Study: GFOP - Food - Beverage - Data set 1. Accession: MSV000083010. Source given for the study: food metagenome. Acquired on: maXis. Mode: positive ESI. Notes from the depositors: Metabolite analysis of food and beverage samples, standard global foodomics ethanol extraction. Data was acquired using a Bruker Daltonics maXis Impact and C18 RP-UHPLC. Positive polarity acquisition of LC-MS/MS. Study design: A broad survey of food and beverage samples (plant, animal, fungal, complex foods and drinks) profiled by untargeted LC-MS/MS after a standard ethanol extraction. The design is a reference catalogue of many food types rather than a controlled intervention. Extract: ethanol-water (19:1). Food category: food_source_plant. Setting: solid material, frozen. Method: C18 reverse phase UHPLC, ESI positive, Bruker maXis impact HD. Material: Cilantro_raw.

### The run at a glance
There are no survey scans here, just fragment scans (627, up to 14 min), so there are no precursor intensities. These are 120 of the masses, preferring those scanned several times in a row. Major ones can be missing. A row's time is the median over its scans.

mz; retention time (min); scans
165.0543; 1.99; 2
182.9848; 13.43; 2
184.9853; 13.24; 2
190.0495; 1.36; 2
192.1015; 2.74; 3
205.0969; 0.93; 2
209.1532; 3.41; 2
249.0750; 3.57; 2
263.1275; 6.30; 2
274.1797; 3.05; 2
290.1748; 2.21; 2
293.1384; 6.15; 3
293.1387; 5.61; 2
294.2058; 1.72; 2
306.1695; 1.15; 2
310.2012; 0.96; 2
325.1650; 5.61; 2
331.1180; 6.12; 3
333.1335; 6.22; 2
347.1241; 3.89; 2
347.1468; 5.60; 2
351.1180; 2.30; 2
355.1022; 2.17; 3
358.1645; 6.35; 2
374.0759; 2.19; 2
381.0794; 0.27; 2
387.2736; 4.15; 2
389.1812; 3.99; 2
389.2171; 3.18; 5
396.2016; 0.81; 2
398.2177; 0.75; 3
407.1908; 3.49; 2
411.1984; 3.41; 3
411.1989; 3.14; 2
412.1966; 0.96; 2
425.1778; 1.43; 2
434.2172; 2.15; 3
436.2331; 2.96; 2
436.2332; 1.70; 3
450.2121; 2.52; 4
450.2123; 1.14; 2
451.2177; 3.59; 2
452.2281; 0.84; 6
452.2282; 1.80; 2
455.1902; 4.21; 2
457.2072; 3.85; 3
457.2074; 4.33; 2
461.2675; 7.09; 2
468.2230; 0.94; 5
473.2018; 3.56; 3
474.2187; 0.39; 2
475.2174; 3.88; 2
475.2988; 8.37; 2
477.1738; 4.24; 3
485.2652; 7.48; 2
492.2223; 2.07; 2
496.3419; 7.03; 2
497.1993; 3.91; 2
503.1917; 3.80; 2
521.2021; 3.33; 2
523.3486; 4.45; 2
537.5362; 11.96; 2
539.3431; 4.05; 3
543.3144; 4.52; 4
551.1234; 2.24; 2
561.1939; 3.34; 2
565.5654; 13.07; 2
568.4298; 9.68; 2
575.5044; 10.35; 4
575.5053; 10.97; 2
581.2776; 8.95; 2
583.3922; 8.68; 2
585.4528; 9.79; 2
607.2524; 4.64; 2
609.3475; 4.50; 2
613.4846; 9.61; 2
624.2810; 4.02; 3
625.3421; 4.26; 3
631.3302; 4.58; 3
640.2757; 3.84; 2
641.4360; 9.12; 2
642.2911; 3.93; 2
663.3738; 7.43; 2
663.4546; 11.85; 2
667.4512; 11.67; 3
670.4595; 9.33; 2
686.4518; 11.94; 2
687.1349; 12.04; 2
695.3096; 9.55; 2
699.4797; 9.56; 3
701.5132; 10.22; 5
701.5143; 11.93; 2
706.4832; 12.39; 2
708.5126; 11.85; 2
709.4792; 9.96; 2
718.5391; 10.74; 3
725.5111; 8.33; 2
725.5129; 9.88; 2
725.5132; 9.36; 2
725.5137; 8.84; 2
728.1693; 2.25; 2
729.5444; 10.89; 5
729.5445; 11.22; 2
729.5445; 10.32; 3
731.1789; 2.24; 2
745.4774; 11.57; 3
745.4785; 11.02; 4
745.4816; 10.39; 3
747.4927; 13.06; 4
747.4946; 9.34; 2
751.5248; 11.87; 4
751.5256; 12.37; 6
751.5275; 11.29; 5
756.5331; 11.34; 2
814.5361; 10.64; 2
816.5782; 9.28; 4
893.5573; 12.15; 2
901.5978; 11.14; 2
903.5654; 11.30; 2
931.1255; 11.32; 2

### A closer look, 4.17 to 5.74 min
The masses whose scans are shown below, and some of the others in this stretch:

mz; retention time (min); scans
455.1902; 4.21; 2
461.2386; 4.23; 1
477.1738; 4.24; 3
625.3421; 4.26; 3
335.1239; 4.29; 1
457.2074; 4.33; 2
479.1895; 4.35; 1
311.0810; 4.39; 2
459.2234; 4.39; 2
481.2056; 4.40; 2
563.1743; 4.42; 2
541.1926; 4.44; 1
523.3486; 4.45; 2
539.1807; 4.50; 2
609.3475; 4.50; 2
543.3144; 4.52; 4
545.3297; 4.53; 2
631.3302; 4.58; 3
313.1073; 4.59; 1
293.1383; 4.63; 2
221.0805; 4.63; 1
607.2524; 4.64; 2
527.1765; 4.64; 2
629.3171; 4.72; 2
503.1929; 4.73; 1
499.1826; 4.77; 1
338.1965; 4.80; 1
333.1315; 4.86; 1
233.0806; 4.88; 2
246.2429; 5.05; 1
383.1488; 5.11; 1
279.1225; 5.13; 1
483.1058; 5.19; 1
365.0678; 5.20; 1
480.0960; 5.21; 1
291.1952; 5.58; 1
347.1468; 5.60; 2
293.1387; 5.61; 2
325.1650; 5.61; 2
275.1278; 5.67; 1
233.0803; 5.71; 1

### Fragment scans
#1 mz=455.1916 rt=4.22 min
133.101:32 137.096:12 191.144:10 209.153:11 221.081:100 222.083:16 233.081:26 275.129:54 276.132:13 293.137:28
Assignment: Composition C22H31O10+; not identified further.
Peak assignments: m/z 133.101 C10H13+; m/z 137.096 C9H13O+; m/z 191.144 C13H19O+; m/z 209.153 C13H21O2+; m/z 221.081 C12H13O4+; m/z 233.081 C13H13O4+; m/z 275.129 C16H19O4+; m/z 293.137 C16H21O5+

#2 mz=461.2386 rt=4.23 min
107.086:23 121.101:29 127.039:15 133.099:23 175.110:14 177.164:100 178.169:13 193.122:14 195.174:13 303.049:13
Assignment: Composition C22H37O10+; not identified further.
Peak assignments: m/z 107.086 C8H11+; m/z 121.101 C9H13+; m/z 127.039 C6H7O3+; m/z 175.110 C12H15O+; m/z 177.164 C13H21+; m/z 193.122 C12H17O2+; m/z 195.174 C13H23O+

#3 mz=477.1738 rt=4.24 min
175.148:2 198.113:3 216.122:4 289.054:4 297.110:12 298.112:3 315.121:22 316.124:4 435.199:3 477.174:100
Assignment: Ion C22H30NaO10+, likely [M+Na]+ of C22H30O10; structure open.
Peak assignments: m/z 175.148 C13H19+; m/z 297.110 C16H18NaO4+; m/z 315.121 C16H20NaO5+; m/z 477.174 C22H30NaO10+ (precursor)

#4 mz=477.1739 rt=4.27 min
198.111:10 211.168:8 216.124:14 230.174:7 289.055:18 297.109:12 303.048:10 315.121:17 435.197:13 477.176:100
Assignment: Ion C22H30NaO10+, likely [M+Na]+ of C22H30O10; structure open. This scan alone may not settle the call.
Peak assignments: m/z 289.055 C11H13O9+; m/z 297.109 C16H18NaO4+; m/z 303.048 C13H12NaO7+; m/z 315.121 C16H20NaO5+; m/z 477.176 C22H30NaO10+ (precursor)

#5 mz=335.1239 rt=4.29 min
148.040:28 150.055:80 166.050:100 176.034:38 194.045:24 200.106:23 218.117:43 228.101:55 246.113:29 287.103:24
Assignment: Composition C16H19N2O6+; not identified further.
Peak assignments: m/z 148.040 C8H6NO2+; m/z 150.055 C8H8NO2+; m/z 166.050 C8H8NO3+; m/z 176.034 C9H6NO3+; m/z 194.045 C9H8NO4+; m/z 200.106 C13H14NO+; m/z 218.117 C13H16NO2+; m/z 228.101 C14H14NO2+; m/z 246.113 C14H16NO3+; m/z 287.103 C15H15N2O4+

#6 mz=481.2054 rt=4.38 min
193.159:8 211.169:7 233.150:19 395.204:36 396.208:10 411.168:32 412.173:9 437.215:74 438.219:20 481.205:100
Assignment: Ion C22H34NaO10+, likely [M+Na]+ of C22H34O10; structure open.
Peak assignments: m/z 193.159 C13H21O+; m/z 211.169 C13H23O2+; m/z 233.150 C13H22NaO2+; m/z 395.204 C19H32NaO7+; m/z 437.215 C21H34NaO8+; m/z 481.205 C22H34NaO10+ (precursor)

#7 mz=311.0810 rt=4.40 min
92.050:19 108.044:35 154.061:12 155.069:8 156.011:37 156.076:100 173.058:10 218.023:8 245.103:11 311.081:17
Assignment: [M+H]+ of C12H14N4O4S, probably Sulfadimethoxine, COc1cc(NS(=O)(=O)c2ccc(N)cc2)nc(OC)n1. Likely class: Benzene and substituted derivatives.
Peak assignments: m/z 92.050 C6H6N+; m/z 108.044 C6H6NO+; m/z 154.061 C6H8N3O2+; m/z 156.011 C6H6NO2S+; m/z 156.076 C6H10N3O2+; m/z 218.023 C6H8N3O4S+; m/z 245.103 C12H13N4O2+; m/z 311.081 C12H15N4O4S+ (precursor)
Candidates for C12H14N4O4S [M+H]+, with the chance of each: Sulfadimethoxine, COc1cc(NS(=O)(=O)c2ccc(N)cc2)nc(OC)n1 (79%); sulphamoprine, COc1cc(OC)nc(NS(=O)(=O)c2ccc(N)cc2)n1 (9%); Sulfadoxine, COc1ncnc(NS(=O)(=O)c2ccc(N)cc2)c1OC (5%); other (7%)

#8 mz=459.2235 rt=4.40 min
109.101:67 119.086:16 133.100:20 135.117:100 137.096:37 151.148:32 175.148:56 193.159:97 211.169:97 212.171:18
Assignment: Appears at about the same time as scan 6, and the two masses fit one molecule, C22H34O10, as [M+Na]+ there and [M+H]+ here. [M+H]+ of C22H34O10; a weak lead is CC1=CC(=O)CC(C)(C)C1CCC(C)OC1OC(COC(=O)CC(=O)O)C(O)C(O)C1O or something close to it. Likely class: Fatty Acyls.
Peak assignments: m/z 109.101 C8H13+; m/z 119.086 C9H11+; m/z 133.100 C10H13+; m/z 135.117 C10H15+; m/z 137.096 C9H13O+; m/z 151.148 C11H19+; m/z 175.148 C13H19+; m/z 193.159 C13H21O+; m/z 211.169 C13H23O2+

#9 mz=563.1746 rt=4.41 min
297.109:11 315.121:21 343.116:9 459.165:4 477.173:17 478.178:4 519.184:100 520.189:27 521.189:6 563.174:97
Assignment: Best ion formula, uncertain: C25H32NaO13+.
Peak assignments: m/z 297.109 C16H18NaO4+; m/z 477.173 C22H30NaO10+; m/z 519.184 C24H32NaO11+; m/z 563.174 C25H32NaO13+ (precursor)

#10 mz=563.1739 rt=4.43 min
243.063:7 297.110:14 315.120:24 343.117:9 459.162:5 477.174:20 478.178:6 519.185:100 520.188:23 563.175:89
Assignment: Best ion formula, uncertain: C25H32NaO13+.
Peak assignments: m/z 519.185 C24H32NaO11+; m/z 563.175 C25H32NaO13+ (precursor)

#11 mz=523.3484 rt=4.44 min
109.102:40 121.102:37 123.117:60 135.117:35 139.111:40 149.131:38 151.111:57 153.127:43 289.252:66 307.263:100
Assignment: Low-mass fragments fit 135.117 C10H15+, 123.117 C9H15+, 121.102 C9H13+, 109.102 C8H13+.

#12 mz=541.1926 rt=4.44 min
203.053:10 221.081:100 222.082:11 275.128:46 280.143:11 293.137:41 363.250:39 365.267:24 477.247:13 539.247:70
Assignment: Best ion formula, uncertain: C25H33O13+.
Peak assignments: m/z 221.081 C12H13O4+; m/z 275.128 C16H19O4+; m/z 293.137 C16H21O5+

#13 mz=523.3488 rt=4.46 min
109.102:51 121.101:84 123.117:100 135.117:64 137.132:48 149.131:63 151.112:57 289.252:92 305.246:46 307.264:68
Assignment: Low-mass fragments fit 135.117 C10H15+, 123.117 C9H15+, 121.101 C9H13+, 109.102 C8H13+.

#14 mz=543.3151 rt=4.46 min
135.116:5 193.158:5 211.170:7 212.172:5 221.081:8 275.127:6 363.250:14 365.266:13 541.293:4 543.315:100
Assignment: Mass differences fit C6H12O6 to 363.250.

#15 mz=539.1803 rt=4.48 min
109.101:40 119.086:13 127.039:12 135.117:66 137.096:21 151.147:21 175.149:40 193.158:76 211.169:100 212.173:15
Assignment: Ion C22H35O13S+, likely [M+H]+ of C22H34O13S; structure open.
Peak assignments: m/z 109.101 C8H13+; m/z 119.086 C9H11+; m/z 127.039 C6H7O3+; m/z 135.117 C10H15+; m/z 137.096 C9H13O+; m/z 151.147 C11H19+; m/z 175.149 C13H19+; m/z 193.158 C13H21O+; m/z 211.169 C13H23O2+

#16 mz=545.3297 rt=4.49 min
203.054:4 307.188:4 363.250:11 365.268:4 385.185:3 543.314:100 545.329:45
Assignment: Tentative formulas, best first: C32H49O5S+, score 0.14; C26H50NaO10+, score 0.10.

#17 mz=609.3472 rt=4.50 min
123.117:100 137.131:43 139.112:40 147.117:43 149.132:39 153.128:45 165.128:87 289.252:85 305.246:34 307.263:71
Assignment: Ion C29H53O13+, likely [M+H]+ of C29H52O13; structure open. Another ion of the same compound would help confirm this.
Peak assignments: m/z 123.117 C9H15+; m/z 137.131 C10H17+; m/z 139.112 C9H15O+; m/z 147.117 C11H15+; m/z 149.132 C11H17+; m/z 153.128 C10H17O+; m/z 165.128 C11H17O+; m/z 289.252 C20H33O+; m/z 305.246 C20H33O2+; m/z 307.263 C20H35O2+

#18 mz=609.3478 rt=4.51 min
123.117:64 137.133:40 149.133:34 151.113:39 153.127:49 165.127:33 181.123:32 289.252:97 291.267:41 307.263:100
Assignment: Ion C29H53O13+, likely [M+H]+ of C29H52O13; structure open. Another ion of the same compound would help confirm this.
Peak assignments: m/z 123.117 C9H15+; m/z 137.133 C10H17+; m/z 149.133 C11H17+; m/z 151.113 C10H15O+; m/z 153.127 C10H17O+; m/z 165.127 C11H17O+; m/z 181.123 C11H17O2+; m/z 289.252 C20H33O+; m/z 291.267 C20H35O+; m/z 307.263 C20H35O2+

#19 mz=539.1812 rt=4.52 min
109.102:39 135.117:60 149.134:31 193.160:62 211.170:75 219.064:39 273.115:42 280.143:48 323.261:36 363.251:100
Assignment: Best ion formula, uncertain: C22H35O13S+. Likely class: Fatty Acyls.
Peak assignments: m/z 109.102 C8H13+; m/z 135.117 C10H15+; m/z 193.160 C13H21O+; m/z 211.170 C13H23O2+; m/z 219.064 C12H11O4+; m/z 273.115 C13H21O4S+

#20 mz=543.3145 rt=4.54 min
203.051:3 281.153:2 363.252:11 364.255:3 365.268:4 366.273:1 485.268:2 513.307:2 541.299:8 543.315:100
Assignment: Mass differences fit C6H12O6 to 363.252.

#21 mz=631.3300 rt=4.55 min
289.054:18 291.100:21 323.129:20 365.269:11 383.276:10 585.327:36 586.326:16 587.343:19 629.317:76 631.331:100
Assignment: Elutes with scan 17, and the two masses fit one molecule, C29H52O13, as [M+H]+ there and [M+Na]+ here. So this ion is probably C29H52NaO13+.
Peak assignments: m/z 585.327 C28H50NaO11+; m/z 587.343 C28H52NaO11+; m/z 631.331 C29H52NaO13+ (precursor)

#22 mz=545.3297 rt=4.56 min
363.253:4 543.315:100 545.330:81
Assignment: Tentative formulas, best first: C26H50NaO10+, score 0.21; C32H49O5S+, score 0.12.

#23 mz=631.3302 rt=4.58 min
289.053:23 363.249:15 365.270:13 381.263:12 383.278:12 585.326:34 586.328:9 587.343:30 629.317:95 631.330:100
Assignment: Appears at about the same time as scan 17, and together they fit one molecule, C29H52O13, as [M+H]+ there and [M+Na]+ here. So this ion is probably C29H52NaO13+.
Peak assignments: m/z 363.249 C20H36NaO4+; m/z 365.270 C22H37O4+; m/z 585.326 C28H50NaO11+; m/z 587.343 C28H52NaO11+; m/z 631.330 C29H52NaO13+ (precursor)

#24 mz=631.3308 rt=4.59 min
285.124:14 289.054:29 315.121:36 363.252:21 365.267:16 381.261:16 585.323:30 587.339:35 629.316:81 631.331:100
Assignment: Comes out with scan 17, and the two masses fit one molecule, C29H52O13, as [M+H]+ there and [M+Na]+ here. The ion is then C29H52NaO13+.
Peak assignments: m/z 585.323 C28H50NaO11+; m/z 587.339 C28H52NaO11+; m/z 631.331 C29H52NaO13+ (precursor)

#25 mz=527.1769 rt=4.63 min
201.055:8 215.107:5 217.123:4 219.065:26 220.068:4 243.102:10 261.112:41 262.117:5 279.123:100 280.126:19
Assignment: Composition C24H31O13+; not identified further.
Peak assignments: m/z 201.055 C12H9O3+; m/z 215.107 C14H15O2+; m/z 217.123 C14H17O2+; m/z 219.065 C12H11O4+; m/z 243.102 C15H15O3+; m/z 261.112 C15H17O4+; m/z 279.123 C15H19O5+

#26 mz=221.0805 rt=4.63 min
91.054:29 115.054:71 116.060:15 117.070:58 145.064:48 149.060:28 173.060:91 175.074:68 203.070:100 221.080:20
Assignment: Composition C12H13O4+; not identified further.
Peak assignments: m/z 91.054 C7H7+; m/z 115.054 C9H7+; m/z 117.070 C9H9+; m/z 145.064 C10H9O+; m/z 149.060 C9H9O2+; m/z 173.060 C11H9O2+; m/z 175.074 C11H11O2+; m/z 203.070 C12H11O3+; m/z 221.080 C12H13O4+ (precursor)

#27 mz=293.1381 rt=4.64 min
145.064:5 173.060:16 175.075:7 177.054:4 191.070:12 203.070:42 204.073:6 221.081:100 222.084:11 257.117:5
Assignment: Composition C16H21O5+; not identified further. Likely class: Benzopyrans.
Peak assignments: m/z 145.064 C10H9O+; m/z 173.060 C11H9O2+; m/z 175.075 C11H11O2+; m/z 191.070 C11H11O3+; m/z 203.070 C12H11O3+; m/z 221.081 C12H13O4+; m/z 257.117 C16H17O3+
Candidates for C16H20O5 [M+H]+, with the chance of each: Coriandrone B, COc1cc2c(c3c1CC(O)C(C)(C)O3)C(=O)OC(C)C2 (15%); C=C(C)C(O)Cc1c(OC)cc2c(c1O)C(=O)OC(C)C2 (7%); COc1cc2c(c(O)c1CC1OC1(C)C)C(=O)OC(C)C2 (in silico) (5%); Coriandrone A, COc1cc2c(c3c1CC(C(C)(C)O)O3)C(=O)OC(C)C2 (5%); other (68%)

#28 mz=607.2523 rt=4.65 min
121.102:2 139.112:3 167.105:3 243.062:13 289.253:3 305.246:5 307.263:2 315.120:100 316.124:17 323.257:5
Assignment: Composition C32H40NaO10+; not identified further. Likely class: Benzopyrans. Another ion of the same compound would help confirm this.
Peak assignments: m/z 243.062 C12H12NaO4+

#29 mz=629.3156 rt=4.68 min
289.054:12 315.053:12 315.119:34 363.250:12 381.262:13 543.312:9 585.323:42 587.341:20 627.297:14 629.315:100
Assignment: Mass differences fit CO2 to 585.323, C3H2O3 to 543.312.

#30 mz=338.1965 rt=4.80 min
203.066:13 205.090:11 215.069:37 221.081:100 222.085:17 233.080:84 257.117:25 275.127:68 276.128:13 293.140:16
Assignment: Ion C18H28NO5+, likely [M+NH4]+ of C18H24O5; structure open.
Peak assignments: m/z 221.081 C12H13O4+; m/z 257.117 C16H17O3+; m/z 275.127 C16H19O4+; m/z 293.140 C16H21O5+

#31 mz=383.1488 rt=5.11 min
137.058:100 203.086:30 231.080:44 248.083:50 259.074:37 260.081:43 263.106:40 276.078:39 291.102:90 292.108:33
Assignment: Composition C22H23O6+; not identified further.
Peak assignments: m/z 137.058 C8H9O2+; m/z 203.086 C16H11+; m/z 231.080 C17H11O+; m/z 263.106 C18H15O2+; m/z 291.102 C19H15O3+

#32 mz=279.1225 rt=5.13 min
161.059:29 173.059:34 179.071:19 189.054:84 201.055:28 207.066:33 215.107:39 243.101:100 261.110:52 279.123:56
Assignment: Ion C15H19O5+, likely [M+H]+ of C15H18O5; structure open.
Peak assignments: m/z 161.059 C10H9O2+; m/z 173.059 C11H9O2+; m/z 179.071 C10H11O3+; m/z 189.054 C11H9O3+; m/z 201.055 C12H9O3+; m/z 207.066 C11H11O4+; m/z 215.107 C14H15O2+; m/z 243.101 C15H15O3+; m/z 261.110 C15H17O4+; m/z 279.123 C15H19O5+ (precursor)

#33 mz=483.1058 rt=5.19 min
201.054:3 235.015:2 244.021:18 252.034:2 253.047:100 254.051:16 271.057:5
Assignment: Composition C26H20NaO8+; not identified further.
Peak assignments: m/z 253.047 C13H10NaO4+

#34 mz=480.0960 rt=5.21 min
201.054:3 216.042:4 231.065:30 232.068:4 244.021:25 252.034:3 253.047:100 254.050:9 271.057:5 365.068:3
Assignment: Tentative formulas, best first: C21H22NO10S+, score 0.28.

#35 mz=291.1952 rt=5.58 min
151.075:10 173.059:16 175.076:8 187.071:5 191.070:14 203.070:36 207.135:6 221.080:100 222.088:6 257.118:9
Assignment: Composition C18H27O3+; not identified further. This scan alone may not settle the call. Some main peaks are unassigned, so the spectrum may be mixed.

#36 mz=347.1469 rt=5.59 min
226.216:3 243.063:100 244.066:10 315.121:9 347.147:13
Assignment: Best ion formula, uncertain: C17H24NaO6+.
Peak assignments: m/z 315.121 C16H20NaO5+; m/z 347.147 C17H24NaO6+ (precursor)

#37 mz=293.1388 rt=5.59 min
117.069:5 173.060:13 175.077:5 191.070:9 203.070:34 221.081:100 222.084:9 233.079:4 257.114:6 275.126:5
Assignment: Composition C16H21O5+; not identified further. Likely class: Benzopyrans.
Peak assignments: m/z 117.069 C9H9+; m/z 173.060 C11H9O2+; m/z 191.070 C11H11O3+; m/z 203.070 C12H11O3+; m/z 221.081 C12H13O4+; m/z 233.079 C13H13O4+; m/z 275.126 C16H19O4+
Candidates for C16H20O5 [M+H]+, with the chance of each: Coriandrone B, COc1cc2c(c3c1CC(O)C(C)(C)O3)C(=O)OC(C)C2 (11%); C=C(C)C(O)Cc1c(OC)cc2c(c1O)C(=O)OC(C)C2 (7%); COc1cc2c(c(O)c1CC1OC1(C)C)C(=O)OC(C)C2 (in silico) (5%); Coriandrone A, COc1cc2c(c3c1CC(C(C)(C)O)O3)C(=O)OC(C)C2 (5%); other (72%)

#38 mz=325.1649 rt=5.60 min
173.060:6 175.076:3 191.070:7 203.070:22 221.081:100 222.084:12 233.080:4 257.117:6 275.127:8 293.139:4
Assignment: Best ion formula, uncertain: C17H25O6+. Another ion of the same compound would help confirm this.
Peak assignments: m/z 173.060 C11H9O2+; m/z 191.070 C11H11O3+; m/z 221.081 C12H13O4+; m/z 257.117 C16H17O3+; m/z 275.127 C16H19O4+

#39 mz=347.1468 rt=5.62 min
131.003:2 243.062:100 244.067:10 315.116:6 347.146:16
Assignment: Best ion formula, uncertain: C17H24NaO6+.
Peak assignments: m/z 243.062 C12H12NaO4+; m/z 347.146 C17H24NaO6+ (precursor)

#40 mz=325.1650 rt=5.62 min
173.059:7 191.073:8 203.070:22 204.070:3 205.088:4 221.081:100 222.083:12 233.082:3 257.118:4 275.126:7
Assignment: Best ion formula, uncertain: C17H25O6+. Another ion of the same compound would help confirm this.
Peak assignments: m/z 173.059 C11H9O2+; m/z 221.081 C12H13O4+; m/z 275.126 C16H19O4+

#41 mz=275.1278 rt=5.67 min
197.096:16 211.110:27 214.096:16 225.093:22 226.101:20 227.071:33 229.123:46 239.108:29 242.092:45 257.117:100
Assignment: Composition C16H19O4+; not identified further.
Peak assignments: m/z 197.096 C14H13O+; m/z 211.110 C15H15O+; m/z 227.071 C14H11O3+; m/z 229.123 C15H17O2+; m/z 239.108 C16H15O2+; m/z 257.117 C16H17O3+

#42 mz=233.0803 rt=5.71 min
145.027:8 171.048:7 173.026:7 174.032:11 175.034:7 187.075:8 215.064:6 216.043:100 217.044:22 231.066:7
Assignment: Tentative formulas, best first: C13H13O4+, score 0.92. The first would be C13H12O4 as [M+H]+. If C13H13O4+: assigned product ions: 187.075 C12H11O2+, 145.027 C9H5O2+.

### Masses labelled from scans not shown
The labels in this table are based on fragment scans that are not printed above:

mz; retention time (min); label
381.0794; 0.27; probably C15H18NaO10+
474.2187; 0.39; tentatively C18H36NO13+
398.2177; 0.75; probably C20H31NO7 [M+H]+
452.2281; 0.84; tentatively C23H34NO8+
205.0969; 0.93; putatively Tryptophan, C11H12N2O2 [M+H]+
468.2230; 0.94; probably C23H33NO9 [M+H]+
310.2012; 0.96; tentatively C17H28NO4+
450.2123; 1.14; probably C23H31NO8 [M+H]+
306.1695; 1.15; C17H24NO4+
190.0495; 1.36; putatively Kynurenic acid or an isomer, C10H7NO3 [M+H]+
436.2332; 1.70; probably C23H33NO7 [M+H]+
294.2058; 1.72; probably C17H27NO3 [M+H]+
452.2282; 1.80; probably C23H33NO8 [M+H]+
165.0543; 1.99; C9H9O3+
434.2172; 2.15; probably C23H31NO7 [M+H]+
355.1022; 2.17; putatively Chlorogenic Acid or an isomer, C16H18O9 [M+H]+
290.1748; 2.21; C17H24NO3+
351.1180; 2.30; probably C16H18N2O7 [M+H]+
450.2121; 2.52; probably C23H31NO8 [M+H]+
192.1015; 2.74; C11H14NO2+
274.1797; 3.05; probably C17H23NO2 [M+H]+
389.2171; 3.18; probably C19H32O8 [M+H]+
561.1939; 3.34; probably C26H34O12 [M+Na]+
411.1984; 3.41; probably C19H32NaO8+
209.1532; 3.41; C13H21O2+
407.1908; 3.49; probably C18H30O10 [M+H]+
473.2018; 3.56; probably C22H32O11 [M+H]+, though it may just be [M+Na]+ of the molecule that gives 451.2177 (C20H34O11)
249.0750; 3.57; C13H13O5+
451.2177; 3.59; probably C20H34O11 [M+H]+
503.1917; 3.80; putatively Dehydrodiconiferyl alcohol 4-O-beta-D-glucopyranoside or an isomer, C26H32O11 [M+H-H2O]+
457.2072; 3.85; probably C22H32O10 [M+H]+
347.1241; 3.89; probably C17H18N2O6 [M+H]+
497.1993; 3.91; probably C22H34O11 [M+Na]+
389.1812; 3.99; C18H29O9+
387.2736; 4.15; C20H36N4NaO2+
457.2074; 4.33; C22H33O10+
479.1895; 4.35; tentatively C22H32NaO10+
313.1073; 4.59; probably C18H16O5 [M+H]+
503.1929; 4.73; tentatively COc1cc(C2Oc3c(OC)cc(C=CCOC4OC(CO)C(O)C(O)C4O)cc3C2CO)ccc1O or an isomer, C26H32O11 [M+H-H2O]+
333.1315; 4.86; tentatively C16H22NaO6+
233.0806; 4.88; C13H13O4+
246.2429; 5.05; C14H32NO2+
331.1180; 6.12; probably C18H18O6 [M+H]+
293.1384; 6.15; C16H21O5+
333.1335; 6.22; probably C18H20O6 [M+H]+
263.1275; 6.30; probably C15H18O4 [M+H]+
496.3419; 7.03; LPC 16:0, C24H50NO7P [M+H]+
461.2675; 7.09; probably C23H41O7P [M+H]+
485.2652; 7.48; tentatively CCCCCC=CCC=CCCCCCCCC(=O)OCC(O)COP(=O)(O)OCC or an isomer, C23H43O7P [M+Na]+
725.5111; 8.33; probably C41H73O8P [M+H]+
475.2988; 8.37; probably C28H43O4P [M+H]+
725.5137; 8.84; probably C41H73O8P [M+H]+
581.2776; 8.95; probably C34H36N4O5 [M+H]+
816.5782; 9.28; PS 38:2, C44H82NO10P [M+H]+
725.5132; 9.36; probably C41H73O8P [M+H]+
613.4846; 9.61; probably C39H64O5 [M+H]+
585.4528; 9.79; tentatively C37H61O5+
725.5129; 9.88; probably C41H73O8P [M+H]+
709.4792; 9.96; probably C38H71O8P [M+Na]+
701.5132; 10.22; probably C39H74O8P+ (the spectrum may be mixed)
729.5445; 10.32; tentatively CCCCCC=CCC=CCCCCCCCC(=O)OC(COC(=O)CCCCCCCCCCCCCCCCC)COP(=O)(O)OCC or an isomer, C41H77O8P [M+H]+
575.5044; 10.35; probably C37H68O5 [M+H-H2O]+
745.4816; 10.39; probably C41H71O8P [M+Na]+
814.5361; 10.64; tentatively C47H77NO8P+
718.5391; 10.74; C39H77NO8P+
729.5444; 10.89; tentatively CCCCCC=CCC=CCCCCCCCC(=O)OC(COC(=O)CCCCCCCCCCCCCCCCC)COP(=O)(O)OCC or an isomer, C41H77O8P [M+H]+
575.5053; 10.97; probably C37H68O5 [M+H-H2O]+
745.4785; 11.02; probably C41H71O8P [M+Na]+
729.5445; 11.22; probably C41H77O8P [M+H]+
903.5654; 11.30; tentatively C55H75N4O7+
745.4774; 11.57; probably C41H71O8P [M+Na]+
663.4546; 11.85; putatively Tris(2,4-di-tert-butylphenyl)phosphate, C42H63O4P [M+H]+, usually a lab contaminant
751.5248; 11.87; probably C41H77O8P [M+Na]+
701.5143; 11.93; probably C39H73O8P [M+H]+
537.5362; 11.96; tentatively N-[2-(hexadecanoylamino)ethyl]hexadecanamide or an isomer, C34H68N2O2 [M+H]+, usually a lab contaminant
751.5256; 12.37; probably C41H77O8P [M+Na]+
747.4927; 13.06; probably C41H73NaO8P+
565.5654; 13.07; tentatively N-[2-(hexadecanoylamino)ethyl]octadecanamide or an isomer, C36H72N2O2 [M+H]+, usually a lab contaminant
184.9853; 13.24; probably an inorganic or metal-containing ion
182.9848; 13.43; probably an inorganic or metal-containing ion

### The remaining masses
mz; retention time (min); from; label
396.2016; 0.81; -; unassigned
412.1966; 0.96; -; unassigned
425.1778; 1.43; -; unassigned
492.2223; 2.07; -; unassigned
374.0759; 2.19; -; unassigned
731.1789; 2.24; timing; probably [2M+Na]+ of the molecule that gives 355.1022 (putatively Chlorogenic Acid or an isomer)
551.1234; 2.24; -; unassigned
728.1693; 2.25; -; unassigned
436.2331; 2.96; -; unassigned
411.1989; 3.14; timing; probably [M+Na]+ of the molecule that gives 389.2171 (C19H32O8)
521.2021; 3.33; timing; probably [M+H-H2O]+ of the molecule that gives 561.1939 (C26H34O12)
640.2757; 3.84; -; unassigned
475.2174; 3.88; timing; probably [M+H]+ of the molecule that gives 497.1993 (C22H34O11)
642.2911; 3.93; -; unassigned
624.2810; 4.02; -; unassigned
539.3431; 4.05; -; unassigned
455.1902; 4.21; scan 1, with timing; probably [M+H]+ of the molecule that gives 477.1738 (C22H30O10)
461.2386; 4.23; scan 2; C22H37O10+
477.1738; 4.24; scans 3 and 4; probably C22H30O10 [M+Na]+
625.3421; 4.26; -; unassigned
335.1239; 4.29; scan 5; C16H19N2O6+
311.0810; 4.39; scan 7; likely Sulfadimethoxine, C12H14N4O4S [M+H]+, often an added standard
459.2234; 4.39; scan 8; tentatively CC1=CC(=O)CC(C)(C)C1CCC(C)OC1OC(COC(=O)CC(=O)O)C(O)C(O)C1O or an isomer, C22H34O10 [M+H]+
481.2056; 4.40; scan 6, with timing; probably [M+Na]+ of the molecule that gives 459.2234 (C22H34O10)
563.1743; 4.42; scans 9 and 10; tentatively C25H32NaO13+
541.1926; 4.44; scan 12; tentatively C25H33O13+
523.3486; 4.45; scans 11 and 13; unassigned
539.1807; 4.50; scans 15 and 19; probably C22H34O13S [M+H]+
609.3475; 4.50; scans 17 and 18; probably C29H52O13 [M+H]+
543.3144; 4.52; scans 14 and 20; unassigned
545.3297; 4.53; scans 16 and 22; unassigned
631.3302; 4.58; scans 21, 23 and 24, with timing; probably [M+Na]+ of the molecule that gives 609.3475 (C29H52O13)
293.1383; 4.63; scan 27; C16H21O5+
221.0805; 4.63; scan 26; C12H13O4+
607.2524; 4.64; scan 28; probably C32H40NaO10+
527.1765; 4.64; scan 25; C24H31O13+
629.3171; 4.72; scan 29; unassigned
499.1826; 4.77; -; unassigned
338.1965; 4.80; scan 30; probably C18H24O5 [M+NH4]+
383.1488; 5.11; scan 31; C22H23O6+
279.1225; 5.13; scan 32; probably C15H18O5 [M+H]+
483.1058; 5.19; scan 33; C26H20NaO8+
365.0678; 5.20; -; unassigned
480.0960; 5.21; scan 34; unassigned
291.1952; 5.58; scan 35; probably C18H27O3+ (the spectrum may be mixed)
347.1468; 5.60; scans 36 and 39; tentatively C17H24NaO6+
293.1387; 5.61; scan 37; C16H21O5+
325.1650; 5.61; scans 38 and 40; tentatively C17H25O6+
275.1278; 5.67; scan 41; C16H19O4+
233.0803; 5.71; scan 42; unassigned
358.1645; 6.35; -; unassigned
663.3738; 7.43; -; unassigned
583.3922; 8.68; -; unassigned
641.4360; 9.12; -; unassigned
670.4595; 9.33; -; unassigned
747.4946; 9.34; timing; probably [M+Na]+ of the molecule that gives 725.5132 (C41H73O8P)
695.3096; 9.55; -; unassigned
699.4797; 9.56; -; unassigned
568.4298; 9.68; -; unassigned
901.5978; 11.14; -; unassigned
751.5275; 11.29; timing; probably [M+Na]+ of the molecule that gives 729.5445 (C41H77O8P)
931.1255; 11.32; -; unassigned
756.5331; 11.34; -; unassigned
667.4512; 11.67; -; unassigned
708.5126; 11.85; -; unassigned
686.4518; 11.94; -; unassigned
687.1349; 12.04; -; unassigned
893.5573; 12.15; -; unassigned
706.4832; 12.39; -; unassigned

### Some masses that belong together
- At 2.17 min, 2 masses probably come from one molecule, putatively Chlorogenic Acid or an isomer (C16H18O9): 355.1022 [M+H]+ and 731.1789 [2M+Na]+.
- At 3.18 min, 2 masses probably come from one molecule, C19H32O8: 389.2171 [M+H]+ and 411.1989 [M+Na]+.
- At 3.34 min, 2 masses probably come from one molecule, C26H34O12: 561.1939 [M+Na]+ and 521.2021 [M+H-H2O]+.
- At 3.91 min, 2 masses probably come from one molecule, C22H34O11: 497.1993 [M+Na]+ and 475.2174 [M+H]+.
- At 4.24 min, 2 masses probably come from one molecule, C22H30O10: 477.1738 [M+Na]+ and 455.1902 [M+H]+.
- At 4.39 min, 2 masses probably come from one molecule, tentatively CC1=CC(=O)CC(C)(C)C1CCC(C)OC1OC(COC(=O)CC(=O)O)C(O)C(O)C1O or an isomer (C22H34O10): 459.2234 [M+H]+ and 481.2056 [M+Na]+.
- At 4.50 min, 2 masses probably come from one molecule, C29H52O13: 609.3475 [M+H]+ and 631.3302 [M+Na]+.
- At 9.36 min, 2 masses probably come from one molecule, C41H73O8P: 725.5132 [M+H]+ and 747.4946 [M+Na]+.
- At 11.22 min, 2 masses probably come from one molecule, C41H77O8P: 729.5445 [M+H]+ and 751.5275 [M+Na]+.